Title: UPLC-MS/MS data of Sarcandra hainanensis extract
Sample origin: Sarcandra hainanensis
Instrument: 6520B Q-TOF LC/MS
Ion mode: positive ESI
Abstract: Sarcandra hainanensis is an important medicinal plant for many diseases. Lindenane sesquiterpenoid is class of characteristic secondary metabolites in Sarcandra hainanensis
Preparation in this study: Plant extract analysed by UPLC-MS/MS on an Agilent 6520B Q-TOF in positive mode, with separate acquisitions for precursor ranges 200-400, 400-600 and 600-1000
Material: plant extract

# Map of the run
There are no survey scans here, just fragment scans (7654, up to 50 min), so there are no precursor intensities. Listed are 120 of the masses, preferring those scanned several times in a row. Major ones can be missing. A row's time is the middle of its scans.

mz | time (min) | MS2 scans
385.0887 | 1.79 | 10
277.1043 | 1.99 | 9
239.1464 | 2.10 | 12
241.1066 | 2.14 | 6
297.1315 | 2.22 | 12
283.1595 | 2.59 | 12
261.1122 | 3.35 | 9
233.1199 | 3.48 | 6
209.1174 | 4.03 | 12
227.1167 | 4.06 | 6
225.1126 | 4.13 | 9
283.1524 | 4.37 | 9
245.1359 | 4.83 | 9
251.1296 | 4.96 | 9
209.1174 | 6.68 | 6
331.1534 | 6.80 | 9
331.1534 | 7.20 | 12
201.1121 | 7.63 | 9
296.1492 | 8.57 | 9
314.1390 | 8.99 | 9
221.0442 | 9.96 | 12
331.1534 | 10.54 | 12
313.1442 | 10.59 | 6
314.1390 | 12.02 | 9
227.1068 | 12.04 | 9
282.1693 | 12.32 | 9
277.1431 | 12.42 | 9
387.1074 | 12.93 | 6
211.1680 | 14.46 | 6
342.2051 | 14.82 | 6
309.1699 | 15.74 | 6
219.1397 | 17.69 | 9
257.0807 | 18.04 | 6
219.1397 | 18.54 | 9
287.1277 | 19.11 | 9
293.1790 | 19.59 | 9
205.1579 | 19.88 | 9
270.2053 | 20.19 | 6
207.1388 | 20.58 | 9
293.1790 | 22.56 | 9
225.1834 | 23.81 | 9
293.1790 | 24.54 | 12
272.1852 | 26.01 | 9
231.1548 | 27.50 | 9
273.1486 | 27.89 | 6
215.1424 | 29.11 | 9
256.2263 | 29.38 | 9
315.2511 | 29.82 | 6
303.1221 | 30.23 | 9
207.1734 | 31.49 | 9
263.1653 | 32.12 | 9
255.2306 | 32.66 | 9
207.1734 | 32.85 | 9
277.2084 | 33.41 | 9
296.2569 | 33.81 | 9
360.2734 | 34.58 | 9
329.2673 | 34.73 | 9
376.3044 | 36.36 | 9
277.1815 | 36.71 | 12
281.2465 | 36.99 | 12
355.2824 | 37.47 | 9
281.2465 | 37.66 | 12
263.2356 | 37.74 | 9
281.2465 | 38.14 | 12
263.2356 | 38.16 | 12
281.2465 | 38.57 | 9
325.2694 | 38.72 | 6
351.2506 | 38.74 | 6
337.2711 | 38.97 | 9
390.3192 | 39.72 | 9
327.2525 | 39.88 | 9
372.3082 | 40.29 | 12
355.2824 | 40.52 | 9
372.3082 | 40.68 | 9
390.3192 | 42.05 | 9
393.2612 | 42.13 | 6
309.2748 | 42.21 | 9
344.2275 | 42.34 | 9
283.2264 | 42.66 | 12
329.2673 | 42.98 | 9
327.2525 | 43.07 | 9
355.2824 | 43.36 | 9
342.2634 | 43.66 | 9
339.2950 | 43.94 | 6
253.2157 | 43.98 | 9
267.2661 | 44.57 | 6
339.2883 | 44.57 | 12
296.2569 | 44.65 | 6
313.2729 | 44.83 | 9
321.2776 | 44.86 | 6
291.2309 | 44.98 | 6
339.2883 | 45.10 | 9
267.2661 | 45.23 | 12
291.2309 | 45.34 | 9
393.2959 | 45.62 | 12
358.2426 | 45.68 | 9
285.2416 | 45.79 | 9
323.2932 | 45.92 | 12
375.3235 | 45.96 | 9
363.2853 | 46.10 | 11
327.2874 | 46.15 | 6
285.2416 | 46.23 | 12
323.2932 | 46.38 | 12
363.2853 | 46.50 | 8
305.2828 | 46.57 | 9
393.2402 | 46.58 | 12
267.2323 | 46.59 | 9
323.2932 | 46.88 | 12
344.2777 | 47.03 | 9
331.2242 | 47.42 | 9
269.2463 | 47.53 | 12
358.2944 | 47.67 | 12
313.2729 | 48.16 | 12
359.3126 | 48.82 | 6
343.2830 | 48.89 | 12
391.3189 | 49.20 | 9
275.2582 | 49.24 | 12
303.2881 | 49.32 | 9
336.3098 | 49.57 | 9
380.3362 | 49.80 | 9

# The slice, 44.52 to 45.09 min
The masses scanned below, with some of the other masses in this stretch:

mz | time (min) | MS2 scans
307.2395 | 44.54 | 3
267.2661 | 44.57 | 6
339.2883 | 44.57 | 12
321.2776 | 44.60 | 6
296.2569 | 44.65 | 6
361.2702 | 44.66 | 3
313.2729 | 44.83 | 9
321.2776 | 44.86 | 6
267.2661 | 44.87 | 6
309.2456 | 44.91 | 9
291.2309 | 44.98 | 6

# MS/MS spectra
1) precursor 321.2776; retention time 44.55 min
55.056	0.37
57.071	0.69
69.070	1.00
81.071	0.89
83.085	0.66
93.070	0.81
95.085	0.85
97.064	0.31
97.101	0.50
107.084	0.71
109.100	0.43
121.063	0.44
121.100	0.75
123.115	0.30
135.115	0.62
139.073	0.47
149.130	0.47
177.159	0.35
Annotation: Composition C21H37O2+; not identified further. Confidence 0.99.
Peaks: 57.071 = C4H9+; 69.070 = C5H9+; 83.085 = C6H11+; 93.070 = C7H9+; 95.085 = C7H11+; 97.064 = C6H9O+; 97.101 = C7H13+; 107.084 = C8H11+; 109.100 = C8H13+; 121.063 = C8H9O+; 123.115 = C9H15+ (C12H22O2 lost); 135.115 = C10H15+ (C11H22O2 lost); 139.073 = C8H11O2+ (C13H26 lost)

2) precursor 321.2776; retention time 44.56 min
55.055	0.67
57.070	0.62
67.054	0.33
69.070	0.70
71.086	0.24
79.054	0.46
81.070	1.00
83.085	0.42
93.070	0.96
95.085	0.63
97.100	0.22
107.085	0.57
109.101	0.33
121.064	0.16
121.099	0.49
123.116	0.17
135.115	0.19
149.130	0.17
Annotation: Composition C21H37O2+; not identified further. Confidence 0.99.
Peaks: 55.055 = C4H7+; 57.070 = C4H9+; 67.054 = C5H7+; 69.070 = C5H9+; 71.086 = C5H11+; 79.054 = C6H7+; 81.070 = C6H9+; 83.085 = C6H11+; 93.070 = C7H9+; 95.085 = C7H11+; 97.100 = C7H13+; 107.085 = C8H11+; 109.101 = C8H13+; 121.064 = C8H9O+; 123.116 = C9H15+ (C12H22O2 lost); 135.115 = C10H15+ (C11H22O2 lost)

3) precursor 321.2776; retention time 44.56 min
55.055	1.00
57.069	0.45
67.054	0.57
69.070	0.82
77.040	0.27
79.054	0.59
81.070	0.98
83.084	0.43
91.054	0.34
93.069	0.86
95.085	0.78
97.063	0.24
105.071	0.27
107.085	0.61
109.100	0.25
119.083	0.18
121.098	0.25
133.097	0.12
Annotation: A weak lead: FA 21:3, C21H36O2, [M+H]+. Confidence 0.55.
Peaks: 55.055 = C4H7+; 57.069 = C4H9+; 67.054 = C5H7+; 69.070 = C5H9+; 79.054 = C6H7+; 81.070 = C6H9+; 83.084 = C6H11+; 91.054 = C7H7+; 93.069 = C7H9+; 95.085 = C7H11+; 97.063 = C6H9O+; 105.071 = C8H9+; 107.085 = C8H11+; 109.100 = C8H13+

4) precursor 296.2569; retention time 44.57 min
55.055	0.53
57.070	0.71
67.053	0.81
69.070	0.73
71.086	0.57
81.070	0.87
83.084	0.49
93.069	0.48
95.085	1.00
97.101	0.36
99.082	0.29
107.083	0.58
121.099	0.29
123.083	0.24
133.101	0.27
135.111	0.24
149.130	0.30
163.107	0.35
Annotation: Composition C18H34NO2+; not identified further. Confidence 1.00.
Peaks: 55.055 = C4H7+; 57.070 = C4H9+; 67.053 = C5H7+; 69.070 = C5H9+; 71.086 = C5H11+; 81.070 = C6H9+; 83.084 = C6H11+; 93.069 = C7H9+; 95.085 = C7H11+; 97.101 = C7H13+ (C11H21NO2 lost); 149.130 = C11H17+ (C7H17NO2 lost)

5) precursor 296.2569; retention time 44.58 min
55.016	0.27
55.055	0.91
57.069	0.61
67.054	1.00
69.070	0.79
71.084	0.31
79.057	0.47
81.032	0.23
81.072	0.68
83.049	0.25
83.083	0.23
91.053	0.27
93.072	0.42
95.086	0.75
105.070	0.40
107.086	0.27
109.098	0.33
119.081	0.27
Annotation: Composition C18H34NO2+; not identified further. Confidence 0.99.
Peaks: 55.016 = C3H3O+; 55.055 = C4H7+; 57.069 = C4H9+; 67.054 = C5H7+; 69.070 = C5H9+; 71.084 = C5H11+; 81.032 = C5H5O+; 83.049 = C5H7O+; 91.053 = C7H7+; 95.086 = C7H11+; 105.070 = C8H9+; 107.086 = C8H11+ (C10H23NO2 lost)

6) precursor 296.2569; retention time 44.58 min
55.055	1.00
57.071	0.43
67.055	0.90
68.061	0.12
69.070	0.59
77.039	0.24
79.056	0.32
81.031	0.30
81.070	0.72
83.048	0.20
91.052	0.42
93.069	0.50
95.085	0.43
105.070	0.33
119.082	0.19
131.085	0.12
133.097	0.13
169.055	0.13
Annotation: Likely formula C18H30O2 ([M+NH4]+, ion C18H34NO2+). Confidence 0.84.
Peaks: 55.055 = C4H7+; 57.071 = C4H9+; 67.055 = C5H7+; 69.070 = C5H9+; 77.039 = C6H5+; 81.070 = C6H9+; 83.048 = C5H7O+; 91.052 = C7H7+; 93.069 = C7H9+; 95.085 = C7H11+; 105.070 = C8H9+

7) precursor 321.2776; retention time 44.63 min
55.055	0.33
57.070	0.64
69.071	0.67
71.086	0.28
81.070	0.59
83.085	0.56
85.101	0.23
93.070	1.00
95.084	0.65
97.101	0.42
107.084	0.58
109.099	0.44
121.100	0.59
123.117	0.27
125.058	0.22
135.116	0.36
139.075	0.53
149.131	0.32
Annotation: Composition C21H37O2+; not identified further. Confidence 0.99.
Peaks: 55.055 = C4H7+; 57.070 = C4H9+; 71.086 = C5H11+; 81.070 = C6H9+; 83.085 = C6H11+; 85.101 = C6H13+; 93.070 = C7H9+; 95.084 = C7H11+; 97.101 = C7H13+; 107.084 = C8H11+; 109.099 = C8H13+; 123.117 = C9H15+ (C12H22O2 lost); 125.058 = C7H9O2+ (C14H28 lost); 135.116 = C10H15+ (C11H22O2 lost); 139.075 = C8H11O2+ (C13H26 lost); 149.131 = C11H17+ (C10H20O2 lost)

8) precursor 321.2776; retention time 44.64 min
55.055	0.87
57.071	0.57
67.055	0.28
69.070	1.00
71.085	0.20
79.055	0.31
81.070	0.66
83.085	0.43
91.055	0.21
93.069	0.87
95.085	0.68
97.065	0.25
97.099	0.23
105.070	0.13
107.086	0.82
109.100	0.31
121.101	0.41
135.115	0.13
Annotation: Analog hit: FA 18:1 | [M+H-H2O]+ | delta +56.0262 | +C3H4O. Ion formula C21H37O2+. The link is tentative.
Peaks: 55.055 = C4H7+; 57.071 = C4H9+; 67.055 = C5H7+; 69.070 = C5H9+; 71.085 = C5H11+; 79.055 = C6H7+; 81.070 = C6H9+; 83.085 = C6H11+; 91.055 = C7H7+; 93.069 = C7H9+; 95.085 = C7H11+; 97.065 = C6H9O+; 97.099 = C7H13+; 107.086 = C8H11+; 109.100 = C8H13+; 135.115 = C10H15+ (C11H22O2 lost)

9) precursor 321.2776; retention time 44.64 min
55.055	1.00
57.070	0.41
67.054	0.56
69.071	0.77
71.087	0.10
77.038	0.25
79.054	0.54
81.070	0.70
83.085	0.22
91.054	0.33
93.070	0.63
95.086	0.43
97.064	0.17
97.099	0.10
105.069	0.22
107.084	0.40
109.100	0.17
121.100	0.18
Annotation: Composition C21H37O2+; not identified further. Confidence 0.99.
Peaks: 55.055 = C4H7+; 57.070 = C4H9+; 67.054 = C5H7+; 69.071 = C5H9+; 77.038 = C6H5+; 79.054 = C6H7+; 81.070 = C6H9+; 83.085 = C6H11+; 91.054 = C7H7+; 93.070 = C7H9+; 95.086 = C7H11+; 97.064 = C6H9O+; 105.069 = C8H9+; 107.084 = C8H11+; 109.100 = C8H13+

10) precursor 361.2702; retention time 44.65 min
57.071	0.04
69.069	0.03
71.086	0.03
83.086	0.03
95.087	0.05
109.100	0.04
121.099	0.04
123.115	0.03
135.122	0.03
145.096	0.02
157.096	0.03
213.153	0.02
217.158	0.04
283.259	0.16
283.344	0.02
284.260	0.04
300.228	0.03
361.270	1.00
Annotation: Composition C21H38NaO3+; not identified further. This ion alone may not settle the call. Confidence 0.93.
Peaks: 57.071 = C4H9+; 69.069 = C5H9+; 71.086 = C5H11+; 83.086 = C6H11+; 283.259 = C18H35O2+ (C3H3NaO lost); 361.270 = C21H38NaO3+ (precursor)

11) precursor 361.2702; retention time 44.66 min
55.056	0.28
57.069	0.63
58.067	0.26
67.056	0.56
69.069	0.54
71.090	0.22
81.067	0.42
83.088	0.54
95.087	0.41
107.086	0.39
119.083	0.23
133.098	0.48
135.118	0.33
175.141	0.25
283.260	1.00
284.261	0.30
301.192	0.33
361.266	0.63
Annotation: Composition C21H38NaO3+; not identified further. This ion alone may not settle the call.

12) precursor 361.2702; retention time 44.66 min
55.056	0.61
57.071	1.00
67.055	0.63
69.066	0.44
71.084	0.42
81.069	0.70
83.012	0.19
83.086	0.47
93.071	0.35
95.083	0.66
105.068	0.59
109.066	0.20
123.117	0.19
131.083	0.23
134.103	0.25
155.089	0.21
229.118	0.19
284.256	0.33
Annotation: Best ion formula, uncertain: C21H38NaO3+. This ion alone may not settle the call.

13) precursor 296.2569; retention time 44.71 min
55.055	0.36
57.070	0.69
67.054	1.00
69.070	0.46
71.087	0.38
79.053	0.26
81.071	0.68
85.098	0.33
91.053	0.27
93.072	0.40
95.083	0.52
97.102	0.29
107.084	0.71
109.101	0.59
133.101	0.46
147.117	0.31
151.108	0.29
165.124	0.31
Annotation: Best ion formula, uncertain: C18H34NO2+.

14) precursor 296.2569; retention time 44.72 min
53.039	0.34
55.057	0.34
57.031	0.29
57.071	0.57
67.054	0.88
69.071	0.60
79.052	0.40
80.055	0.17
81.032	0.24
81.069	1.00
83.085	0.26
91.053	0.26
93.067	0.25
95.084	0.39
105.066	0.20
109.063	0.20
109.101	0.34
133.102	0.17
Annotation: Composition C18H34NO2+; not identified further. Confidence 1.00.
Peaks: 53.039 = C4H5+; 57.071 = C4H9+; 67.054 = C5H7+; 69.071 = C5H9+; 79.052 = C6H7+; 81.032 = C5H5O+; 81.069 = C6H9+; 83.085 = C6H11+; 91.053 = C7H7+; 95.084 = C7H11+; 109.063 = C7H9O+ (C11H25NO lost); 109.101 = C8H13+ (C10H21NO2 lost)

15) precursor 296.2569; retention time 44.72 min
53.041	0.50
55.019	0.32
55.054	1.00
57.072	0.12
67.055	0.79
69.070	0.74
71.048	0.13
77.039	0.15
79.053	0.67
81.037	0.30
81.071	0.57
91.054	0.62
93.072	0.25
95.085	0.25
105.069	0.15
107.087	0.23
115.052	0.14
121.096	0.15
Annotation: Likely formula C18H30O2 ([M+NH4]+, ion C18H34NO2+). Confidence 0.84.
Peaks: 55.019 = C3H3O+; 55.054 = C4H7+; 67.055 = C5H7+; 69.070 = C5H9+; 71.048 = C4H7O+; 77.039 = C6H5+; 79.053 = C6H7+; 81.071 = C6H9+; 91.054 = C7H7+; 95.085 = C7H11+; 105.069 = C8H9+

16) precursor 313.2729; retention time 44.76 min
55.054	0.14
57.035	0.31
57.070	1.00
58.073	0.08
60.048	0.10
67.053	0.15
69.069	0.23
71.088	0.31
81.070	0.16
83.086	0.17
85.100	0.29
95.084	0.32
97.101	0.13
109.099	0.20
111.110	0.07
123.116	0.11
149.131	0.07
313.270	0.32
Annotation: Composition C19H37O3+; not identified further. Confidence 1.00. Class: Glycerolipids.
Peaks: 55.054 = C4H7+; 57.070 = C4H9+; 67.053 = C5H7+; 69.069 = C5H9+; 81.070 = C6H9+; 83.086 = C6H11+; 85.100 = C6H13+; 95.084 = C7H11+; 97.101 = C7H13+; 123.116 = C9H15+ (C10H22O3 lost); 149.131 = C11H17+; 313.270 = C19H37O3+ (precursor)

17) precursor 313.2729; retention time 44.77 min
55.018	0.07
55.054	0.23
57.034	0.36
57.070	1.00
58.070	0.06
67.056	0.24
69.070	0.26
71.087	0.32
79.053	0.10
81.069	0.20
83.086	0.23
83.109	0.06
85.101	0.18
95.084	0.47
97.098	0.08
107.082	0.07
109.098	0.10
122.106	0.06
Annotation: Likely the lipid MG 16:0 (C19H38O4, [M+H-H2O]+). Confidence 0.88.
Peaks: 55.018 = C3H3O+; 55.054 = C4H7+; 57.034 = C3H5O+; 57.070 = C4H9+; 69.070 = C5H9+; 79.053 = C6H7+; 81.069 = C6H9+; 83.086 = C6H11+; 85.101 = C6H13+; 95.084 = C7H11+

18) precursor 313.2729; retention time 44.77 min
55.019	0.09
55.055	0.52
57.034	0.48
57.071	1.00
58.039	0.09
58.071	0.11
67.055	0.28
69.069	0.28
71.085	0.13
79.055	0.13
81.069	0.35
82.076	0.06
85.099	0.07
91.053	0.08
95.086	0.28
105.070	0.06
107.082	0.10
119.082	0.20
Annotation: Composition C19H37O3+; not identified further. Confidence 1.00.
Peaks: 55.019 = C3H3O+; 55.055 = C4H7+; 57.034 = C3H5O+; 67.055 = C5H7+; 69.069 = C5H9+; 71.085 = C5H11+; 79.055 = C6H7+; 81.069 = C6H9+; 91.053 = C7H7+; 95.086 = C7H11+; 105.070 = C8H9+
Chance of each structure for C19H36O3 [M+H]+: Glycidyl Palmitate, CCCCCCCCCCCCCCCC(=O)OCC1CO1, p=0.09; something else, p=0.91

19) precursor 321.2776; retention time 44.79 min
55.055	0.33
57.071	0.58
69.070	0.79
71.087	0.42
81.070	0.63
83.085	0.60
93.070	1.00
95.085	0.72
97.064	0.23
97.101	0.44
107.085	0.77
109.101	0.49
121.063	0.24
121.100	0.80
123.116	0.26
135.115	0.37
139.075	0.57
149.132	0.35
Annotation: Composition C21H37O2+; not identified further. Confidence 0.99.
Peaks: 55.055 = C4H7+; 57.071 = C4H9+; 69.070 = C5H9+; 71.087 = C5H11+; 81.070 = C6H9+; 83.085 = C6H11+; 93.070 = C7H9+; 95.085 = C7H11+; 97.064 = C6H9O+; 97.101 = C7H13+; 107.085 = C8H11+; 109.101 = C8H13+; 121.063 = C8H9O+; 123.116 = C9H15+ (C12H22O2 lost); 135.115 = C10H15+ (C11H22O2 lost); 139.075 = C8H11O2+ (C13H26 lost); 149.132 = C11H17+ (C10H20O2 lost)

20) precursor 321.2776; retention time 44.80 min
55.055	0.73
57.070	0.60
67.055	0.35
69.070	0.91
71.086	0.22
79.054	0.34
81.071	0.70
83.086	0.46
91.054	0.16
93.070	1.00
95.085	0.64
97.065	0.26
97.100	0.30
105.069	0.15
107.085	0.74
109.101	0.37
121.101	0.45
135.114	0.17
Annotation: Composition C21H37O2+; not identified further. Confidence 0.99.
Peaks: 55.055 = C4H7+; 57.070 = C4H9+; 67.055 = C5H7+; 69.070 = C5H9+; 71.086 = C5H11+; 79.054 = C6H7+; 81.071 = C6H9+; 83.086 = C6H11+; 91.054 = C7H7+; 93.070 = C7H9+; 95.085 = C7H11+; 97.065 = C6H9O+; 97.100 = C7H13+; 105.069 = C8H9+; 107.085 = C8H11+; 109.101 = C8H13+

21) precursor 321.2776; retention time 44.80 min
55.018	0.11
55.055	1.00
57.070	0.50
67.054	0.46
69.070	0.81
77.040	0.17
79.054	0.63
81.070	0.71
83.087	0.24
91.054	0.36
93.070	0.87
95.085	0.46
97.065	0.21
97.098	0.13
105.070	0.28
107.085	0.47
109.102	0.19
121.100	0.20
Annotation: Composition C21H37O2+; not identified further. Confidence 0.99.
Peaks: 55.018 = C3H3O+; 55.055 = C4H7+; 57.070 = C4H9+; 67.054 = C5H7+; 69.070 = C5H9+; 77.040 = C6H5+; 79.054 = C6H7+; 81.070 = C6H9+; 91.054 = C7H7+; 93.070 = C7H9+; 95.085 = C7H11+; 97.065 = C6H9O+; 105.070 = C8H9+; 107.085 = C8H11+; 109.102 = C8H13+

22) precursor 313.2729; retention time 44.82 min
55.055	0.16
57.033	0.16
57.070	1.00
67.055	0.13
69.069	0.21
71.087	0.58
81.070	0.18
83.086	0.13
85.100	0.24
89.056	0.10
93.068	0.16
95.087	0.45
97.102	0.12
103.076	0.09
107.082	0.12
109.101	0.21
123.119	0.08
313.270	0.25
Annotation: Likely the lipid MG 16:0 (C19H38O4, [M+H-H2O]+). Confidence 0.89.
Peaks: 55.055 = C4H7+; 57.033 = C3H5O+; 57.070 = C4H9+; 67.055 = C5H7+; 69.069 = C5H9+; 81.070 = C6H9+; 83.086 = C6H11+; 85.100 = C6H13+; 97.102 = C7H13+; 103.076 = C5H11O2+; 109.101 = C8H13+; 313.270 = C19H37O3+ (precursor)

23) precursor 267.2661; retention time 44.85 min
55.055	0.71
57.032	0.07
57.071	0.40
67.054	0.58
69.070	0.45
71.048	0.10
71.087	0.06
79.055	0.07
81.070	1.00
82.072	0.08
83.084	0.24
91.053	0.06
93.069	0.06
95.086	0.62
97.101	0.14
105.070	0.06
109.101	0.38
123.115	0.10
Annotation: Composition C18H35O+; not identified further. Confidence 1.00. Class: Fatty Acyls.
Peaks: 55.055 = C4H7+; 57.032 = C3H5O+; 57.071 = C4H9+; 67.054 = C5H7+; 69.070 = C5H9+ (C13H26O lost); 71.048 = C4H7O+ (C14H28 lost); 79.055 = C6H7+; 81.070 = C6H9+ (C12H26O lost); 83.084 = C6H11+ (C12H24O lost); 93.069 = C7H9+; 95.086 = C7H11+ (C11H24O lost); 97.101 = C7H13+ (C11H22O lost); 109.101 = C8H13+ (C10H22O lost); 123.115 = C9H15+ (C9H20O lost)

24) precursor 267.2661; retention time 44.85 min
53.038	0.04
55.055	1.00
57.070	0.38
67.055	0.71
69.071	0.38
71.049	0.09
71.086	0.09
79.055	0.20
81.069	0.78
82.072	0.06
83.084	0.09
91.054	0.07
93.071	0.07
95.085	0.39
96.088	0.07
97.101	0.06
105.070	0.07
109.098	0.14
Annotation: Composition C18H35O+; not identified further. Confidence 1.00. Class: Fatty Acyls.
Peaks: 53.038 = C4H5+; 55.055 = C4H7+; 57.070 = C4H9+; 67.055 = C5H7+; 69.071 = C5H9+ (C13H26O lost); 71.049 = C4H7O+ (C14H28 lost); 71.086 = C5H11+ (C13H24O lost); 79.055 = C6H7+; 81.069 = C6H9+ (C12H26O lost); 83.084 = C6H11+ (C12H24O lost); 93.071 = C7H9+; 95.085 = C7H11+ (C11H24O lost); 97.101 = C7H13+ (C11H22O lost)

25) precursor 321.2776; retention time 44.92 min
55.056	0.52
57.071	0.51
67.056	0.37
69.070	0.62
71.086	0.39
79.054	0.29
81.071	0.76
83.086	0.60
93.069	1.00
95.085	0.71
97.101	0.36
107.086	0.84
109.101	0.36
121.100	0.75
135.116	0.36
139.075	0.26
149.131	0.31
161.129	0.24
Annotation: Composition C21H37O2+; not identified further. Confidence 0.99.
Peaks: 57.071 = C4H9+; 69.070 = C5H9+; 71.086 = C5H11+; 79.054 = C6H7+; 81.071 = C6H9+; 83.086 = C6H11+; 93.069 = C7H9+; 95.085 = C7H11+; 97.101 = C7H13+; 107.086 = C8H11+; 109.101 = C8H13+; 135.116 = C10H15+ (C11H22O2 lost); 139.075 = C8H11O2+ (C13H26 lost); 149.131 = C11H17+ (C10H20O2 lost)

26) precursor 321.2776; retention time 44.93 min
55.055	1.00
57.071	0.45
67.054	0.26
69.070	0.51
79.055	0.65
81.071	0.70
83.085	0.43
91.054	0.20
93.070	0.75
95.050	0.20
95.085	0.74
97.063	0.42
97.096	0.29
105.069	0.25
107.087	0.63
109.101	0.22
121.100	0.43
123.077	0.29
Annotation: Composition C21H37O2+; not identified further. Confidence 0.99.
Peaks: 55.055 = C4H7+; 57.071 = C4H9+; 67.054 = C5H7+; 69.070 = C5H9+; 79.055 = C6H7+; 81.071 = C6H9+; 83.085 = C6H11+; 91.054 = C7H7+; 93.070 = C7H9+; 95.050 = C6H7O+; 95.085 = C7H11+; 97.063 = C6H9O+; 105.069 = C8H9+; 107.087 = C8H11+; 109.101 = C8H13+

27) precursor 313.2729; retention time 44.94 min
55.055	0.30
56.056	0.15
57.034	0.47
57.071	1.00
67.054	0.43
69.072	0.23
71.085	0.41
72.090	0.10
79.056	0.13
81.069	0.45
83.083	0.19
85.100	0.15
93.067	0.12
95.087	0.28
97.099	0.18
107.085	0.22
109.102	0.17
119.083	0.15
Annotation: Likely formula C19H36O3 ([M+H]+, ion C19H37O3+). Confidence 0.80. Class: Fatty Acyls.
Peaks: 55.055 = C4H7+; 57.034 = C3H5O+; 57.071 = C4H9+; 67.054 = C5H7+; 71.085 = C5H11+; 81.069 = C6H9+; 85.100 = C6H13+; 107.085 = C8H11+; 109.102 = C8H13+; 119.083 = C9H11+
Chance of each structure for C19H36O3 [M+H]+: Methyl 10-oxooctadecanoate, CCCCCCCCC(=O)CCCCCCCCC(=O)OC, p=0.12; something else, p=0.88

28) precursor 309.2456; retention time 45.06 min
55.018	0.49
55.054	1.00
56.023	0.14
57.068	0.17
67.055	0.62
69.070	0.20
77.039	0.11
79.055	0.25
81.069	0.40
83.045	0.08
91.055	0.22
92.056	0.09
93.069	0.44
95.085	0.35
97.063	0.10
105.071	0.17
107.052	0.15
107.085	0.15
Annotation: Fragments with one fitting formula: 95.085 C7H11+, 91.055 C7H7+, 79.055 C6H7+, 77.039 C6H5+, 69.070 C5H9+, 67.055 C5H7+, 57.068 C4H9+, 55.054 C4H7+, 55.018 C3H3O+. No confident formula. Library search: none.

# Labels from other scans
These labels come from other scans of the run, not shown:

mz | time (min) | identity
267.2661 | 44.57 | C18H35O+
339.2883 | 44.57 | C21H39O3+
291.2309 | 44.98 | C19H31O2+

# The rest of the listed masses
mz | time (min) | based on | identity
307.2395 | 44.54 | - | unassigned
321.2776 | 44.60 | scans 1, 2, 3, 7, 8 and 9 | tentatively FA 21:3, C21H36O2 [M+H]+
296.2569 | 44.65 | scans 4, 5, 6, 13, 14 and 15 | probably C18H30O2 [M+NH4]+
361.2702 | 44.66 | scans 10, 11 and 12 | probably C21H38NaO3+
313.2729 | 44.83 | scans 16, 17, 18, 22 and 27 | likely MG 16:0, C19H38O4 [M+H-H2O]+
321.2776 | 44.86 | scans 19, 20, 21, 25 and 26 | C21H37O2+
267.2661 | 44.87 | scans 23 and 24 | C18H35O+
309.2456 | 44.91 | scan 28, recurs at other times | unassigned (perhaps background, or a peak's tail)